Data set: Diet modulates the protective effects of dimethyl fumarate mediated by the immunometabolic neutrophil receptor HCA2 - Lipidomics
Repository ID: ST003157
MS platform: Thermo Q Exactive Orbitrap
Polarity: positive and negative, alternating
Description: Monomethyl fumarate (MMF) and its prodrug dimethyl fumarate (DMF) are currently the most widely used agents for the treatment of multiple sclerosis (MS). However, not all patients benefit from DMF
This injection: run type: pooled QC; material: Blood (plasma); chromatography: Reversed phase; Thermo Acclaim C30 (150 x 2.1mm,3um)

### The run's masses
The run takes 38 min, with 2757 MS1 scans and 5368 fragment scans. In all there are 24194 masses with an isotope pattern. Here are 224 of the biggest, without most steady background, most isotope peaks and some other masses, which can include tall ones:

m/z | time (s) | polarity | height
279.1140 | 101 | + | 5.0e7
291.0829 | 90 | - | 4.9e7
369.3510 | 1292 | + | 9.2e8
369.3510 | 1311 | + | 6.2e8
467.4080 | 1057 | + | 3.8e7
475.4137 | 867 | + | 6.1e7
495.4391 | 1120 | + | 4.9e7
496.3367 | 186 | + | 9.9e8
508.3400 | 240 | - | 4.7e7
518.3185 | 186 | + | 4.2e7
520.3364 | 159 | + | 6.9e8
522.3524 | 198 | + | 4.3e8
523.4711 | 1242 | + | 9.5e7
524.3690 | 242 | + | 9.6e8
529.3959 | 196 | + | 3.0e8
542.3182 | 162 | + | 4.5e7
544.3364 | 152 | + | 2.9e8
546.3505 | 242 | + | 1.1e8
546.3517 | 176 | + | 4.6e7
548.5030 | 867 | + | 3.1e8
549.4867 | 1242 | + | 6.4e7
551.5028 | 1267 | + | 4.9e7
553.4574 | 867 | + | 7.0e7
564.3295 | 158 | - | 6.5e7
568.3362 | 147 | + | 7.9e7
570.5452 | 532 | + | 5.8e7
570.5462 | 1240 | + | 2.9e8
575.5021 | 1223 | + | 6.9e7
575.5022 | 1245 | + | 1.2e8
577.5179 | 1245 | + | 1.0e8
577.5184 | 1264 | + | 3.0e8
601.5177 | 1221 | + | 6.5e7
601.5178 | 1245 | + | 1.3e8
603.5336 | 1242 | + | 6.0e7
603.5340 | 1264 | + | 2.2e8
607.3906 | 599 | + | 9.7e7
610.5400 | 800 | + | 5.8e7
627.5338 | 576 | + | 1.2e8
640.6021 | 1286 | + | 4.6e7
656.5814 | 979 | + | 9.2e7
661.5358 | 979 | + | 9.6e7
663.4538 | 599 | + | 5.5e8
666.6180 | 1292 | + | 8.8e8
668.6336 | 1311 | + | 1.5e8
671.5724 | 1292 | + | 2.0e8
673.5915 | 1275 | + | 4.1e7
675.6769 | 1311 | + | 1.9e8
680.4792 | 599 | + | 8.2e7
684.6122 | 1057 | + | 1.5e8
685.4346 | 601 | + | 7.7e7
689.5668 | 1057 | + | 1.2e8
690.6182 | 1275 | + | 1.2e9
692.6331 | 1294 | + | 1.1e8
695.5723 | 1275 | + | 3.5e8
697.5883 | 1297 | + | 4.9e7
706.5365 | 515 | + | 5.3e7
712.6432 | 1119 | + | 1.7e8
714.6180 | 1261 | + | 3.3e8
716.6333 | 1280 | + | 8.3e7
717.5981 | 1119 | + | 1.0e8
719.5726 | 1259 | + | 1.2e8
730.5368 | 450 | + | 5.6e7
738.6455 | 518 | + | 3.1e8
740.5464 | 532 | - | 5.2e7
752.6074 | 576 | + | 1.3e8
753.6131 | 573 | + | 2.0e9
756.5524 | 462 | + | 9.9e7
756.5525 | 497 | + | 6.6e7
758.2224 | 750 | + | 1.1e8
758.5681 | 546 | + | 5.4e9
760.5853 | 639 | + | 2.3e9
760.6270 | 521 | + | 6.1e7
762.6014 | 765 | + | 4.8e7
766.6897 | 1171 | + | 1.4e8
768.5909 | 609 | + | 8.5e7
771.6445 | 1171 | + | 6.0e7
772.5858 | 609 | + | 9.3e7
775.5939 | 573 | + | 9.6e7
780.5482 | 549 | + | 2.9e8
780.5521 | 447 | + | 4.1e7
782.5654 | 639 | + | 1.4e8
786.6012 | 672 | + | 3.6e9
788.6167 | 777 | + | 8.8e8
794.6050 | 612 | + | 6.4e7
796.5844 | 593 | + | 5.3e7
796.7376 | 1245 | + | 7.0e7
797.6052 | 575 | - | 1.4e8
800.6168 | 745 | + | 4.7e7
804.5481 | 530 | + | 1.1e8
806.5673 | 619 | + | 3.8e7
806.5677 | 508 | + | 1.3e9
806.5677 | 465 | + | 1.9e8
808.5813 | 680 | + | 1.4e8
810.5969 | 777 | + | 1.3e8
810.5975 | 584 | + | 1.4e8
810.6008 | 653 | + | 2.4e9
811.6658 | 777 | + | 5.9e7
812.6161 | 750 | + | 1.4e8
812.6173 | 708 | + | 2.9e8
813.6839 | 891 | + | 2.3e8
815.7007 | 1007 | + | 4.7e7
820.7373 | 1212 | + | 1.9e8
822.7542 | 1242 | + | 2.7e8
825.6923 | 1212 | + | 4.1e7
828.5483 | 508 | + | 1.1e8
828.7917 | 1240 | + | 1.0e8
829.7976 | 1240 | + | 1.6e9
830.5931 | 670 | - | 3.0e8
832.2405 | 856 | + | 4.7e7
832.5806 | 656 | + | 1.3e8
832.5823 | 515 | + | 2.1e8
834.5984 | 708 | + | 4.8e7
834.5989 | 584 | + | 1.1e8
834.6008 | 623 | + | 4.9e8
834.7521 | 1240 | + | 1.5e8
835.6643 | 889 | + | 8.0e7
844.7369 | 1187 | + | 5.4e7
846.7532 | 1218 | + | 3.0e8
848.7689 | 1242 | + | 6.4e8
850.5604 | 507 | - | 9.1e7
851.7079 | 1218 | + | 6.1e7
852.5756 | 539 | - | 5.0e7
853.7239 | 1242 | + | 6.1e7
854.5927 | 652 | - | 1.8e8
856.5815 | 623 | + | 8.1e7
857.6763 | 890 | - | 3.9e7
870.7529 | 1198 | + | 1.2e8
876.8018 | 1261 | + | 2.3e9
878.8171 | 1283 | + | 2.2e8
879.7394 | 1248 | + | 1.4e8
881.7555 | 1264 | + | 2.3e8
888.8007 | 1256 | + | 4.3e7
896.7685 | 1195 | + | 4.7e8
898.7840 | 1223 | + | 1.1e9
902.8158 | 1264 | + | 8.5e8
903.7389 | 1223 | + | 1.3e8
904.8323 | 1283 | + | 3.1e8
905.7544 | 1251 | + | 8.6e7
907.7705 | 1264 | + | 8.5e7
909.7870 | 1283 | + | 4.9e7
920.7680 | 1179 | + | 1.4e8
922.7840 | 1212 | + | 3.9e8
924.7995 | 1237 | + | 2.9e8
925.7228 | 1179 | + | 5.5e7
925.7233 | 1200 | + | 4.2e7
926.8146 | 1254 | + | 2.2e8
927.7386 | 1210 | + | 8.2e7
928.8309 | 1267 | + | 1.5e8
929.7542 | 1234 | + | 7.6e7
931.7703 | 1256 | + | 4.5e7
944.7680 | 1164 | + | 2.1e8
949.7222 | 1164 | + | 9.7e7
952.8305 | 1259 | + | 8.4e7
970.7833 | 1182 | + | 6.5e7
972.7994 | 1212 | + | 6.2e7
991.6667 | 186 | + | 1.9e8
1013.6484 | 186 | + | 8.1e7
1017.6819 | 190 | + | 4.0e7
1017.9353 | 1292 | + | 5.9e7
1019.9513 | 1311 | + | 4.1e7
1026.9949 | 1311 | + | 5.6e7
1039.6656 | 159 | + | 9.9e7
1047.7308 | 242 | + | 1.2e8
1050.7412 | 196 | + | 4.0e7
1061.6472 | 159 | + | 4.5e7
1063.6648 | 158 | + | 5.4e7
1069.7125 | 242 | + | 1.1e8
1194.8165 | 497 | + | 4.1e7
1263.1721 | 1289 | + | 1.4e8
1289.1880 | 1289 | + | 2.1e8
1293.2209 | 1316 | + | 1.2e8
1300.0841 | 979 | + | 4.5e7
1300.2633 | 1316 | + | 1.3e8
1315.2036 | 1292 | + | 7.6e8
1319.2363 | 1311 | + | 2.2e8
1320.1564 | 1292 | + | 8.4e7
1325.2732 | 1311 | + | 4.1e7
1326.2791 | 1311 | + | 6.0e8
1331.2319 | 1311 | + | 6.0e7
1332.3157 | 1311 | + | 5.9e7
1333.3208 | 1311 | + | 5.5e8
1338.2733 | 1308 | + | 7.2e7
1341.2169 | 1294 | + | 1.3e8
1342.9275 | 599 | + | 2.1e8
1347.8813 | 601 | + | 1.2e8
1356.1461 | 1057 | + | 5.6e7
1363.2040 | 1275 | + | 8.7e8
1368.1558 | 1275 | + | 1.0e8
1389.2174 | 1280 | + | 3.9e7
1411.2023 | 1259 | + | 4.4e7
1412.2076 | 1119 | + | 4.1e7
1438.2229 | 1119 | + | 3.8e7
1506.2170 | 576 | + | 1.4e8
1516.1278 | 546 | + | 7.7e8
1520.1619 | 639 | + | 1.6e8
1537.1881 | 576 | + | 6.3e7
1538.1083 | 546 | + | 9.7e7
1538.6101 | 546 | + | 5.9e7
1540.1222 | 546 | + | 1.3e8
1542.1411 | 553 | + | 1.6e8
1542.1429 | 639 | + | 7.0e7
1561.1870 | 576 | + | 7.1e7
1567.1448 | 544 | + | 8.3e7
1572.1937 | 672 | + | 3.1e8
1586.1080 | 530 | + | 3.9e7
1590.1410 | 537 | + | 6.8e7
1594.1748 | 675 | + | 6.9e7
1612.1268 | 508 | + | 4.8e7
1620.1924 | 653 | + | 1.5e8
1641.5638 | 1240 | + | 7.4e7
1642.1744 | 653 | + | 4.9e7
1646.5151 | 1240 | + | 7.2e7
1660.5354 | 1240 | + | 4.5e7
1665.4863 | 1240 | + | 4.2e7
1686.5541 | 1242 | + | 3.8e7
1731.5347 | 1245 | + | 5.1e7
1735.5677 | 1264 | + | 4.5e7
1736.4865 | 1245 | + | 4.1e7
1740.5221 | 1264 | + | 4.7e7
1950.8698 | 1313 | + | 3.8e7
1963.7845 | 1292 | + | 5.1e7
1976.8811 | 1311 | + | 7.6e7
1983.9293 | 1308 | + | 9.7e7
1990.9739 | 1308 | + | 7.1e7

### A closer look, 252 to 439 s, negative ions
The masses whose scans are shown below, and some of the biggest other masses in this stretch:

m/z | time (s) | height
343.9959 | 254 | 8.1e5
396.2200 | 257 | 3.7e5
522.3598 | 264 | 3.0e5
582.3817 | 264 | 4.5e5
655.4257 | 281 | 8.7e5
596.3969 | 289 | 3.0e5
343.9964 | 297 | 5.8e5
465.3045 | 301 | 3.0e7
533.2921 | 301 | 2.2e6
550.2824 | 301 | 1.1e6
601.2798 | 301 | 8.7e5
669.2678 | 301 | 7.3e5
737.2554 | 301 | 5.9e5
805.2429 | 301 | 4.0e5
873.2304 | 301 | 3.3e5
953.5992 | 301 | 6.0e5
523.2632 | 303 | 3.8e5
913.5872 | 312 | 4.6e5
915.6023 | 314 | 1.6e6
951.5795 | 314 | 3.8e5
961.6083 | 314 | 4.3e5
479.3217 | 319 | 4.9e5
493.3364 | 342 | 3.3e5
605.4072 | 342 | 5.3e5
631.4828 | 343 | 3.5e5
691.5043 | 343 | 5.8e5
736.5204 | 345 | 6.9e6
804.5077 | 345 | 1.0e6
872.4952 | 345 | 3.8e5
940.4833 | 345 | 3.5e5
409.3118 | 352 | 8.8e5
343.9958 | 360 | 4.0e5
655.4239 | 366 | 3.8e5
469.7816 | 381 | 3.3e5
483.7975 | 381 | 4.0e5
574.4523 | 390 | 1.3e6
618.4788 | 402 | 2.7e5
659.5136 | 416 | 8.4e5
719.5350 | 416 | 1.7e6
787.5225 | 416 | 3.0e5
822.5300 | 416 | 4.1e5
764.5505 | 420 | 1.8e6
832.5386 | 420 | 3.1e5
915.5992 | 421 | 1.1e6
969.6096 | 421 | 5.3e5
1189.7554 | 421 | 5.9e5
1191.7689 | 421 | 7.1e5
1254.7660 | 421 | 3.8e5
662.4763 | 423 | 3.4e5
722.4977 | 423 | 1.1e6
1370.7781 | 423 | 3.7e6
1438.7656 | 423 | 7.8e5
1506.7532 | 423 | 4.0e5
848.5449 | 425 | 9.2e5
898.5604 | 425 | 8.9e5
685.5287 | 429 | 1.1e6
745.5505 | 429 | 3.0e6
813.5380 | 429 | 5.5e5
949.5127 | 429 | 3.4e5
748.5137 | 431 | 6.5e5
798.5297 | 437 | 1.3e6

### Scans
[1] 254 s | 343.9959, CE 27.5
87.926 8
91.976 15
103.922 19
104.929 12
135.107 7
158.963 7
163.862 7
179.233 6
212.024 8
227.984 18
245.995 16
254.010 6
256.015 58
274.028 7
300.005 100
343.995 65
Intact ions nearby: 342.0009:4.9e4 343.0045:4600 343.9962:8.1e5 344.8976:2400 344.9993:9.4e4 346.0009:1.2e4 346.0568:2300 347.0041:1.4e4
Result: Formula candidates: C8H12NO10P2- 0.12.

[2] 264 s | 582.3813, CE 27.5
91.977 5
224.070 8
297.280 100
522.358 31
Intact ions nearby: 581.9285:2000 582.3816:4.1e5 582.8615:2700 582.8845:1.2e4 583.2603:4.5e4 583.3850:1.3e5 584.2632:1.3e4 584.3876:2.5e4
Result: Probably LPC 19:0, C27H56NO7P, as [M+HCOO]-. Estimated probability 0.72.
Peaks:
  m/z 224.070 C7H15NO5P-
  m/z 297.280 C19H37O2-
  m/z 522.358 C26H53NO7P- (C2H4O2 lost)

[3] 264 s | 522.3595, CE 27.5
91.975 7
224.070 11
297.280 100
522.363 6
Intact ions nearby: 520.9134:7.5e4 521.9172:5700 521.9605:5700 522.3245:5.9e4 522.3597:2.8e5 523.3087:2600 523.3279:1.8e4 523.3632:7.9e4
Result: Comes out with scan 2, which has this ion among its fragments, so it may be a piece broken off in the ion source. Going by this scan only: C26H53NO7P-; most likely C26H54NO7P as [M-H]-. No structure assigned. Estimated probability 0.99. Class: Glycerophospholipids.
Peaks:
  m/z 224.070 C7H15NO5P-
  m/z 297.280 C19H37O2-
  m/z 522.363 precursor

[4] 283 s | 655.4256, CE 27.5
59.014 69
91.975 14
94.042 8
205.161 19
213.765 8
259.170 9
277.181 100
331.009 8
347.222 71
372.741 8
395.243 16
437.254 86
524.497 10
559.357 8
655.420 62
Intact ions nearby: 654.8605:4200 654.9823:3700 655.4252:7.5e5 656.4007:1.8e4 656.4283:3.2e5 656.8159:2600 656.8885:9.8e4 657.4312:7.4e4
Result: [M-H]- of C39H60O8; best candidate, uncertain: CC(C)(C)c1cc(CCC(=O)OCC(CO)(CO)COC(=O)CCc2cc(C(C)(C)C)c(O)c(C(C)(C)C)c2)cc(C(C)(C)C)c1O. Estimated probability 0.61.
Peaks:
  m/z 59.014 C2H3O2-
  m/z 205.161 C14H21O-
  m/z 259.170 C17H23O2-
  m/z 277.181 C17H25O3-
  m/z 347.222 C21H31O4-
  m/z 395.243 C22H35O6-
  m/z 437.254 C24H37O7-
  m/z 655.420 precursor
Possible structures for C39H60O8 [M-H]- (probability):
  CC(C)(C)c1cc(CCC(=O)OCC(CO)(CO)COC(=O)CCc2cc(C(C)(C)C)c(O)c(C(C)(C)C)c2)cc(C(C)(C)C)c1O: 0.61
  not listed: 0.39

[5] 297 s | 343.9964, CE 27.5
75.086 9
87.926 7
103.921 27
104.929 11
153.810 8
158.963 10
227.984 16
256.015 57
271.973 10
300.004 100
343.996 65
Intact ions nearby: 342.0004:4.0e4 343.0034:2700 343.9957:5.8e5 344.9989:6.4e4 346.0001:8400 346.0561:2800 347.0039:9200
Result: Formula candidates: C8H12NO10P2- 0.11.

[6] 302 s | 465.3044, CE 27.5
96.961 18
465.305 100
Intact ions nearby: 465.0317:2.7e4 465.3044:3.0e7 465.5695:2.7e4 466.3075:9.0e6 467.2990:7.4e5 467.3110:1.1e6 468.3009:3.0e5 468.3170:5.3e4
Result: [M-H]- of C27H46O4S; probably cholesterol sulfate, CC(C)CCCC(C)C1CCC2C3CC=C4CC(OS(=O)(=O)O)CCC4(C)C3CCC12C or a near isomer. Estimated probability 0.79. Class: Steroids and steroid derivatives.
Peaks:
  m/z 96.961 HO4S-
  m/z 465.305 precursor
Possible structures for C27H46O4S [M-H]- (probability):
  cholesterol sulfate, CC(C)CCCC(C)C1CCC2C3CC=C4CC(OS(=O)(=O)O)CCC4(C)C3CCC12C: 0.41
  CC(CCC(C)(C)C)C1CCC2C3CC=C4CC(OS(=O)(=O)O)CCC4(C)C3CCC12C: 0.05
  not listed: 0.54

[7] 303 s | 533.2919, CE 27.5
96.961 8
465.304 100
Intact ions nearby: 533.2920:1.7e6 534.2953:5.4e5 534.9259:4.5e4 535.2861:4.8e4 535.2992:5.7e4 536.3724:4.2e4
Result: Elutes with scan 6, and the two masses fit one molecule, C27H46O4S, as [M-H]- there and [M-H+HCOONa]- here. [M-H+HCOONa]- of C27H46O4S; probably cholesterol sulfate, CC(C)CCCC(C)C1CCC2C3CC=C4CC(OS(=O)(=O)O)CCC4(C)C3CCC12C or a near isomer. Estimated probability 0.73. Class: Steroids and steroid derivatives. Another ion of the same compound would help confirm this.
Peaks:
  m/z 96.961 HO4S-

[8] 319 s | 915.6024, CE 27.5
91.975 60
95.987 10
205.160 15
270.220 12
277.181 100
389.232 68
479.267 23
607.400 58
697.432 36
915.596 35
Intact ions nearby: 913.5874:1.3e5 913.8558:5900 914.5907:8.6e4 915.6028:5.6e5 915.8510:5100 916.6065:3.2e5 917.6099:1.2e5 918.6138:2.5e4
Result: [M-H]- of C56H84O10; a weak lead is CC(C)(C)c1cc(CCC(=O)OCC(CO)(COC(=O)CCc2cc(C(C)(C)C)c(O)c(C(C)(C)C)c2)COC(=O)CCc2cc(C(C)(C)C)c(O)c(C(C)(C)C)c2)cc(C(C)(C)C)c1O or something close to it. Estimated probability 0.52.
Peaks:
  m/z 95.987 C4O3-•
  m/z 205.160 C14H21O-
  m/z 277.181 C17H25O3-
  m/z 389.232 C23H33O5-
  m/z 479.267 C26H39O8-
  m/z 607.400 C38H55O6-
  m/z 697.432 C41H61O9-
  m/z 915.596 precursor
Possible structures for C56H84O10 [M-H]- (probability):
  CC(C)(C)c1cc(CCC(=O)OCC(CO)(COC(=O)CCc2cc(C(C)(C)C)c(O)c(C(C)(C)C)c2)COC(=O)CCc2cc(C(C)(C)C)c(O)c(C(C)(C)C)c2)cc(C(C)(C)C)c1O: 0.28
  not listed: 0.72

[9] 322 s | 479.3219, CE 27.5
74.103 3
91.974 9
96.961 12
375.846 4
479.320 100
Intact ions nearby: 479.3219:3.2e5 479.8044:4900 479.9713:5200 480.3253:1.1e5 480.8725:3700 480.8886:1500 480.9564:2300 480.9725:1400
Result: [M-H]- of C28H48O4S; a weak lead is CC(C)C(C)CCC(C)C1CCC2C3CC=C4CC(OS(=O)(=O)O)CCC4(C)C3CCC12C or something close to it.

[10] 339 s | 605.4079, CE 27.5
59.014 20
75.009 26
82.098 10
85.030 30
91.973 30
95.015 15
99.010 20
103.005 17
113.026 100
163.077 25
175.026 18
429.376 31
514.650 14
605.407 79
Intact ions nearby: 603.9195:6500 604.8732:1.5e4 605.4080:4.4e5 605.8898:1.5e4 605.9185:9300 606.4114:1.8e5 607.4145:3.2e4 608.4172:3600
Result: C35H57O8-; most likely C35H58O8 as [M-H]-. No structure assigned. Estimated probability 0.85.
Peaks:
  m/z 59.014 C2H3O2-
  m/z 75.009 C2H3O3-
  m/z 85.030 C4H5O2-
  m/z 95.015 C5H3O2-
  m/z 99.010 C4H3O3-
  m/z 103.005 C3H3O4-
  m/z 113.026 C5H5O3-
  m/z 163.077 C10H11O2-
  m/z 175.026 C6H7O6-
  m/z 429.376 C29H49O2-
  m/z 605.407 precursor
Possible structures for C35H58O8 [M-H]- (probability):
  Cc1c(C)c2c(c(C)c1OC1OC(C(=O)O)C(O)C(O)C1O)CCC(C)(CCCC(C)CCCC(C)CCCC(C)C)O2 (in silico): 0.17
  not listed: 0.83

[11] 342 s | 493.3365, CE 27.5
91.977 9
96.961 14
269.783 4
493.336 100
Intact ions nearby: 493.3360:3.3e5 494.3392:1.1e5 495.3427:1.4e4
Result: [M-H]- of C29H50O4S; a weak lead is beta-Sitosteryl sulfate, CCC(CCC(C)C1CCC2C3CC=C4CC(OS(=O)(=O)O)CCC4(C)C3CCC12C)C(C)C or something close to it. Estimated probability 0.64.
Peaks:
  m/z 96.961 HO4S-
  m/z 493.336 precursor
Possible structures for C29H50O4S [M-H]- (probability):
  beta-Sitosteryl sulfate, CCC(CCC(C)C1CCC2C3CC=C4CC(OS(=O)(=O)O)CCC4(C)C3CCC12C)C(C)C: 0.35
  CCC(CCC(C)C1CCC2C3=CCC4CC(OS(=O)(=O)O)CCC4(C)C3CCC21C)C(C)C: 0.08
  CC(C)CCCC(C)C1CCC2(C)C3CC=C4CC(OS(=O)(=O)O)CCC4(C)C3(C)CCC12C: 0.05
  CCC(CCC(C)C1CCC2C3C=CC4CC(OS(=O)(=O)O)CCC4(C)C3CCC12C)C(C)C: 0.04
  not listed: 0.48

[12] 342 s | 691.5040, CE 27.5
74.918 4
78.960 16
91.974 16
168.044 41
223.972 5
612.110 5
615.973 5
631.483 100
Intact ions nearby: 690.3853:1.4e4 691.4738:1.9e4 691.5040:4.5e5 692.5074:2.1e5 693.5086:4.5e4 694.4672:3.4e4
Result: [M+HCOO]- of SM 30:1;O2, C35H71N2O6P (rule-based lipid annotation).
Peaks:
  m/z 78.960 O3P-
  m/z 168.044 C4H11NO4P-
  m/z 631.483 C34H68N2O6P- (C2H4O2 lost)

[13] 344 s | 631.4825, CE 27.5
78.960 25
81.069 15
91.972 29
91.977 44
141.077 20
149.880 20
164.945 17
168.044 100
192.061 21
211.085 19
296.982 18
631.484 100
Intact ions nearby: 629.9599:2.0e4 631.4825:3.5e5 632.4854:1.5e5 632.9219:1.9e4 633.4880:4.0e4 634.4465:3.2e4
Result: Appears at about the same time as scan 12, whose fragments include this mass, so it may be a piece formed before the scan. Going by this scan only: Probably SM 29:1;O2, C34H69N2O6P, as [M-H]-. Estimated probability 0.72.
Peaks:
  m/z 78.960 O3P-
  m/z 168.044 C4H11NO4P-
  m/z 211.085 C6H16N2O4P-
  m/z 631.484 precursor

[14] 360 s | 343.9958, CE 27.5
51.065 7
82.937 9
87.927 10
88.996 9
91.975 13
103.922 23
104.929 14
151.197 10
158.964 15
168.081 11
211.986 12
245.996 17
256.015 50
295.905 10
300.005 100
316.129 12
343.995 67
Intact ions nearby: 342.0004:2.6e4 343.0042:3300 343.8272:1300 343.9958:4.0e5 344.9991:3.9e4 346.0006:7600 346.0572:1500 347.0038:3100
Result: Formula candidates: C7H11N3O9PS- 0.09.

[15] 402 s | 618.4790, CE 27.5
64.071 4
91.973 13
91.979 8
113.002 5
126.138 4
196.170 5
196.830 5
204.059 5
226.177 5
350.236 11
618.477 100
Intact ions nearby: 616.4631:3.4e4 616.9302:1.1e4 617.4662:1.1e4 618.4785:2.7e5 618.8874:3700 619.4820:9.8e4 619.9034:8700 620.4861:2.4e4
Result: C34H68NO6S-; most likely C34H69NO6S as [M-H]-. No structure assigned. This scan alone may not settle the call. Estimated probability 0.74.
Peaks:
  m/z 196.170 C12H22NO-
  m/z 350.236 C17H36NO4S-
  m/z 618.477 precursor
Possible structures for C34H69NO6S [M-H]- (probability):
  Sulfobacin A, CC(C)CCCCCCCCCCCC(O)CC(=O)NC(CS(=O)(=O)O)C(O)CCCCCCCCCCCC(C)C: 0.35
  not listed: 0.65

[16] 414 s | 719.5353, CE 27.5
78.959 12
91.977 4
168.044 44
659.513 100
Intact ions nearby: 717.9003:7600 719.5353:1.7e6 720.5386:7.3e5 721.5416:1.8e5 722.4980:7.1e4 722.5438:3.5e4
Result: Fragments are those of a sphingomyelin. Mass fits SM 32:1;O2, C37H75N2O6P, as [M+HCOO]-.
Peaks:
  m/z 78.959 O3P-
  m/z 168.044 C4H11NO4P-
  m/z 659.513 C36H72N2O6P- (C2H4O2 lost)

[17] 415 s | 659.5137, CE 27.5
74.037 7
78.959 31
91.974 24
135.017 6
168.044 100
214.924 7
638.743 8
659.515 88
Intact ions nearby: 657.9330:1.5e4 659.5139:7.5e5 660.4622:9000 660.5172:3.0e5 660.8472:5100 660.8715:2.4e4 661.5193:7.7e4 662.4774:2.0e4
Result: Comes out with scan 16, whose fragments include this mass, so it may be a piece broken off in the ion source. Without that clue: C36H72N2O6P-; most likely C36H73N2O6P as [M-H]-. No structure assigned. Estimated probability 0.96.
Peaks:
  m/z 78.959 O3P-
  m/z 168.044 C4H11NO4P-
  m/z 659.515 precursor

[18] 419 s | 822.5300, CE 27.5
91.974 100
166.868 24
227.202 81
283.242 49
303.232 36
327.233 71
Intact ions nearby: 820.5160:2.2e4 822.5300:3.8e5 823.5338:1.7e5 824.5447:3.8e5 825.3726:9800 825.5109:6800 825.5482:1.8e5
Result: C45H77NO10P-; most likely C44H76NO8P as [M+HCOO]-. No structure assigned. Estimated probability 0.92. Class: Glycerophospholipids.
Peaks:
  m/z 227.202 C14H27O2-
  m/z 283.242 C21H31-
  m/z 303.232 C20H31O2-

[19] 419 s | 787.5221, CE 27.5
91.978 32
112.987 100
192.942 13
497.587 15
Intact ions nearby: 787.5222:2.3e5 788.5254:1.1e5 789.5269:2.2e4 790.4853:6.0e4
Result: Elutes with scan 16, and the two masses fit one molecule, C37H75N2O6P, as [M+HCOO]- there and [M+HCOO+HCOONa]- here. That would make the ion C39H77N2NaO10P-.
Peaks:
  m/z 192.942 C3NO7P-•

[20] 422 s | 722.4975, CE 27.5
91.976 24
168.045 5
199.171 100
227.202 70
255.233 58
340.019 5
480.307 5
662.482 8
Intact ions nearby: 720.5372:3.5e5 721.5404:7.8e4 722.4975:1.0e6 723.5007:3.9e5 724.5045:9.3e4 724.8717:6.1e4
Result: Level 3: PC 28:0 | C36H72NO8P | [M+HCOO]-.
Peaks:
  m/z 168.045 C11H6NO-
  m/z 199.171 C12H23O2-
  m/z 227.202 C14H27O2-
  m/z 255.233 C16H31O2-
  m/z 662.482 C35H69NO8P- (C2H4O2 lost)

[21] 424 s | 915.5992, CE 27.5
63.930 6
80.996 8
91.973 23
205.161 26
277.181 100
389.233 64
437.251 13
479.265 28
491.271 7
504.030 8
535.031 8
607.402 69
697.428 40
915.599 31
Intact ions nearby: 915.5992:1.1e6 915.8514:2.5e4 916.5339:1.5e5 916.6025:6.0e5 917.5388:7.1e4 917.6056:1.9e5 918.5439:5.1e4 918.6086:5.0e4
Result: [M-H]- of C56H84O10; a weak lead is CC(C)(C)c1cc(CCC(=O)OCC(CO)(COC(=O)CCc2cc(C(C)(C)C)c(O)c(C(C)(C)C)c2)COC(=O)CCc2cc(C(C)(C)C)c(O)c(C(C)(C)C)c2)cc(C(C)(C)C)c1O or something close to it. Estimated probability 0.53. Class: Benzene and substituted derivatives.
Peaks:
  m/z 205.161 C14H21O-
  m/z 277.181 C17H25O3-
  m/z 389.233 C23H33O5-
  m/z 437.251 C31H33O2-
  m/z 479.265 C26H39O8-
  m/z 607.402 C38H55O6-
  m/z 915.599 precursor
Possible structures for C56H84O10 [M-H]- (probability):
  CC(C)(C)c1cc(CCC(=O)OCC(CO)(COC(=O)CCc2cc(C(C)(C)C)c(O)c(C(C)(C)C)c2)COC(=O)CCc2cc(C(C)(C)C)c(O)c(C(C)(C)C)c2)cc(C(C)(C)C)c1O: 0.36
  not listed: 0.64

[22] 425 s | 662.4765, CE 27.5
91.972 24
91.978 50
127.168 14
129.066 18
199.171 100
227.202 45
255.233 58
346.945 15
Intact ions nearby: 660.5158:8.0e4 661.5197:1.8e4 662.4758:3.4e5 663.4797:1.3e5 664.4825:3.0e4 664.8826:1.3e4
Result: [M-H]- of C35H70NO8P; a weak lead is CCCCCCCCCCCCCCC(=O)OCC(COP(=O)(O)OCCCN)OC(=O)CCCCCCCCCCCCC or something close to it. Estimated probability 0.51.
Peaks:
  m/z 199.171 C12H23O2-
  m/z 227.202 C14H27O2-
  m/z 255.233 C16H31O2-

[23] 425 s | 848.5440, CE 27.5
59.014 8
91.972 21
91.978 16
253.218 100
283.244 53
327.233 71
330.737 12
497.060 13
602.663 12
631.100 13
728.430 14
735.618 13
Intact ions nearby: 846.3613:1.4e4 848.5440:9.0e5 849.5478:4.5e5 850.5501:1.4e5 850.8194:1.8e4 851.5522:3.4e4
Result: C47H79NO10P-; most likely C46H78NO8P as [M+HCOO]-. No structure assigned. Estimated probability 0.97. Class: Glycerophospholipids.
Peaks:
  m/z 59.014 C2H3O2-
  m/z 253.218 C16H29O2-
  m/z 283.244 C21H31-

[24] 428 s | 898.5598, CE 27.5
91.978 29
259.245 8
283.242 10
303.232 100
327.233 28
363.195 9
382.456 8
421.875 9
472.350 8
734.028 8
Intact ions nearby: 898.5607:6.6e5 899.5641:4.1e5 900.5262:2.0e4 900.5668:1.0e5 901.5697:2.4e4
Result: C51H81NO10P-; most likely C50H80NO8P as [M+HCOO]-. No structure assigned. Estimated probability 0.92.
Peaks:
  m/z 259.245 C19H31-
  m/z 303.232 C20H31O2-

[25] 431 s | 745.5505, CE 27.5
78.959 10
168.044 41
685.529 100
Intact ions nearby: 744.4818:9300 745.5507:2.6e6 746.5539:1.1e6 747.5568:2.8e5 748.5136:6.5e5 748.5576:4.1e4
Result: Lipid: SM 34:2;O2 (C39H77N2O6P, [M+HCOO]-).
Peaks:
  m/z 78.959 O3P-
  m/z 168.044 C4H11NO4P-
  m/z 685.529 C38H74N2O6P- (C2H4O2 lost)

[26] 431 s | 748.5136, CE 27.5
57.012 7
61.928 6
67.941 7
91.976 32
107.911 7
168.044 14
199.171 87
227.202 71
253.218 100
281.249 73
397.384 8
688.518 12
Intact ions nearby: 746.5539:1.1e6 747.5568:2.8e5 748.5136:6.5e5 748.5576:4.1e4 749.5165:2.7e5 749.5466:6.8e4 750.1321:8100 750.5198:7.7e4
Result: C39H75NO10P-; most likely C38H74NO8P as [M+HCOO]-. No structure assigned. Estimated probability 0.96. Class: Glycerophospholipids.
Peaks:
  m/z 168.044 C4H11NO4P-
  m/z 199.171 C12H23O2-
  m/z 227.202 C14H27O2-
  m/z 253.218 C16H29O2-
  m/z 281.249 C18H33O2-
  m/z 397.384 C29H49-

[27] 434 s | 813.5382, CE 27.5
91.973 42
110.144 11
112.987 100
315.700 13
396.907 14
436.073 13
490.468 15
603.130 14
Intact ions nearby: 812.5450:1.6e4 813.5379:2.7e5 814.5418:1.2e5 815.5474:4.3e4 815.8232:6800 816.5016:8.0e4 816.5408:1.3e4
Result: Elutes with scan 25, and together they fit one molecule, C39H77N2O6P, as [M+HCOO]- there and [M+HCOO+HCOONa]- here. That would make the ion C41H79N2NaO10P-.

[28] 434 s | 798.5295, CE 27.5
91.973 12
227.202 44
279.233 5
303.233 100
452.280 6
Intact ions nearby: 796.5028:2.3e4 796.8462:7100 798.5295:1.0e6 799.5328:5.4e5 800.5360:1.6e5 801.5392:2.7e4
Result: C43H77NO10P-; most likely C42H76NO8P as [M+HCOO]-. No structure assigned. Estimated probability 0.94. Class: Glycerophospholipids.
Peaks:
  m/z 227.202 C14H27O2-
  m/z 279.233 C18H31O2-
  m/z 303.233 C20H31O2-
  m/z 452.280 C21H43NO7P-

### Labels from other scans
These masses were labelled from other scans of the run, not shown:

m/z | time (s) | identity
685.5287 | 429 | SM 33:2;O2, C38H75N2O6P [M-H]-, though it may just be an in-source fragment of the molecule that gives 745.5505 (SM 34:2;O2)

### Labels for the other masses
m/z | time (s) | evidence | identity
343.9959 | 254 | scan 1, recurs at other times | unknown (perhaps background, or a peak's tail)
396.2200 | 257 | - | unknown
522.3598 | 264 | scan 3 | probably C26H54NO7P [M-H]-
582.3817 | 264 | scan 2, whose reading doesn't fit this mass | unknown
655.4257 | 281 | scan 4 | tentatively CC(C)(C)c1cc(CCC(=O)OCC(CO)(CO)COC(=O)CCc2cc(C(C)(C)C)c(O)c(C(C)(C)C)c2)cc(C(C)(C)C)c1O, C39H60O8 [M-H]-, usually a lab contaminant
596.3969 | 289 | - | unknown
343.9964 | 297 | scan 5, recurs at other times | unknown (perhaps background, or a peak's tail)
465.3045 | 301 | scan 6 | likely cholesterol sulfate or an isomer, C27H46O4S [M-H]-
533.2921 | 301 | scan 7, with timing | probably [M-H+HCOONa]- of the molecule that gives 465.3045 (likely cholesterol sulfate or an isomer)
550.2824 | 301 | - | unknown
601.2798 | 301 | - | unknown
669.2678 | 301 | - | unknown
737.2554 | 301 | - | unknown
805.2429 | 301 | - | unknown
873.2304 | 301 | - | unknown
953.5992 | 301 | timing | probably [2M+Na-2H]- of the molecule that gives 465.3045 (likely cholesterol sulfate or an isomer)
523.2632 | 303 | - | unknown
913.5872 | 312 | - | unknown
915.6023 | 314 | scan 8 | tentatively CC(C)(C)c1cc(CCC(=O)OCC(CO)(COC(=O)CCc2cc(C(C)(C)C)c(O)c(C(C)(C)C)c2)COC(=O)CCc2cc(C(C)(C)C)c(O)c(C(C)(C)C)c2)cc(C(C)(C)C)c1O or an isomer, C56H84O10 [M-H]-, usually a lab contaminant
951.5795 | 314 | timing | probably [M+Cl]- of the molecule that gives 915.6023 (C56H84O10), usually a lab contaminant
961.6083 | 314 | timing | probably [M+HCOO]- of the molecule that gives 915.6023 (C56H84O10), usually a lab contaminant
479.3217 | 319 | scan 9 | tentatively CC(C)C(C)CCC(C)C1CCC2C3CC=C4CC(OS(=O)(=O)O)CCC4(C)C3CCC12C or an isomer, C28H48O4S [M-H]-
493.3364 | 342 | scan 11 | tentatively beta-Sitosteryl sulfate or an isomer, C29H50O4S [M-H]-
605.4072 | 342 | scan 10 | probably C35H58O8 [M-H]-
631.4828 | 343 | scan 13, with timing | likely SM 29:1;O2, C34H69N2O6P [M-H]-, though it may just be an in-source fragment of the molecule that gives 691.5043 (SM 30:1;O2)
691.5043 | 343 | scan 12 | SM 30:1;O2, C35H71N2O6P [M+HCOO]-
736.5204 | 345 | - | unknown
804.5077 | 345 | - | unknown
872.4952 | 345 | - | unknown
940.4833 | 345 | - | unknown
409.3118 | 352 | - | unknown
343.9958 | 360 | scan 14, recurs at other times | unknown (perhaps background, or a peak's tail)
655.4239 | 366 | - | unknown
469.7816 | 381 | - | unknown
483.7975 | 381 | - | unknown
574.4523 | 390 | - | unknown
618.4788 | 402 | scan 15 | probably C34H69NO6S [M-H]-
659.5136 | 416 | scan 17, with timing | C36H72N2O6P-, probably an in-source fragment of the molecule that gives 719.5350 (SM 32:1;O2)
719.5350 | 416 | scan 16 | SM 32:1;O2, C37H75N2O6P [M+HCOO]-
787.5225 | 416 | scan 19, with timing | probably [M+HCOO+HCOONa]- of the molecule that gives 719.5350 (SM 32:1;O2)
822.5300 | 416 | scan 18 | probably C44H76NO8P [M+HCOO]-
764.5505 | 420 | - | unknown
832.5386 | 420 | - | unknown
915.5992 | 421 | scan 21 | tentatively CC(C)(C)c1cc(CCC(=O)OCC(CO)(COC(=O)CCc2cc(C(C)(C)C)c(O)c(C(C)(C)C)c2)COC(=O)CCc2cc(C(C)(C)C)c(O)c(C(C)(C)C)c2)cc(C(C)(C)C)c1O or an isomer, C56H84O10 [M-H]-, usually a lab contaminant
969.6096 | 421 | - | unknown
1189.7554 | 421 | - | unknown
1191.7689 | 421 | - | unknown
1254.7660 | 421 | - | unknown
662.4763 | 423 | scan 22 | tentatively CCCCCCCCCCCCCCC(=O)OCC(COP(=O)(O)OCCCN)OC(=O)CCCCCCCCCCCCC or an isomer, C35H70NO8P [M-H]-
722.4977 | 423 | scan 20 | PC 28:0, C36H72NO8P [M+HCOO]-
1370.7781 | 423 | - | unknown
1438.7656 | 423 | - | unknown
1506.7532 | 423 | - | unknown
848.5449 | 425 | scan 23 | probably C46H78NO8P [M+HCOO]-
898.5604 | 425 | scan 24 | probably C50H80NO8P [M+HCOO]-
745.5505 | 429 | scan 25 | SM 34:2;O2, C39H77N2O6P [M+HCOO]-
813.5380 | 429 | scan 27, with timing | probably [M+HCOO+HCOONa]- of the molecule that gives 745.5505 (SM 34:2;O2)
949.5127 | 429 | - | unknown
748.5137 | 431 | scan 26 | probably C38H74NO8P [M+HCOO]-
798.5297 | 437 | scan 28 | probably C42H76NO8P [M+HCOO]-

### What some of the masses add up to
- At 301 s, 3 masses probably come from one molecule, likely cholesterol sulfate or an isomer (C27H46O4S): 465.3045 [M-H]-, 533.2921 [M-H+HCOONa]- and 953.5992 [2M+Na-2H]-.
- At 314 s, 3 masses probably come from one molecule, tentatively CC(C)(C)c1cc(CCC(=O)OCC(CO)(COC(=O)CCc2cc(C(C)(C)C)c(O)c(C(C)(C)C)c2)COC(=O)CCc2cc(C(C)(C)C)c(O)c(C(C)(C)C)c2)cc(C(C)(C)C)c1O or an isomer (C56H84O10), usually a lab contaminant: 915.6023 [M-H]-, 961.6083 [M+HCOO]- and 951.5795 [M+Cl]-.
- At 416 s, 3 masses probably come from one molecule, SM 32:1;O2 (C37H75N2O6P): 719.5350 [M+HCOO]-, 787.5225 [M+HCOO+HCOONa]- and 659.5136 fragment.
- At 429 s, 2 masses probably come from one molecule, SM 34:2;O2 (C39H77N2O6P): 745.5505 [M+HCOO]- and 813.5380 [M+HCOO+HCOONa]-.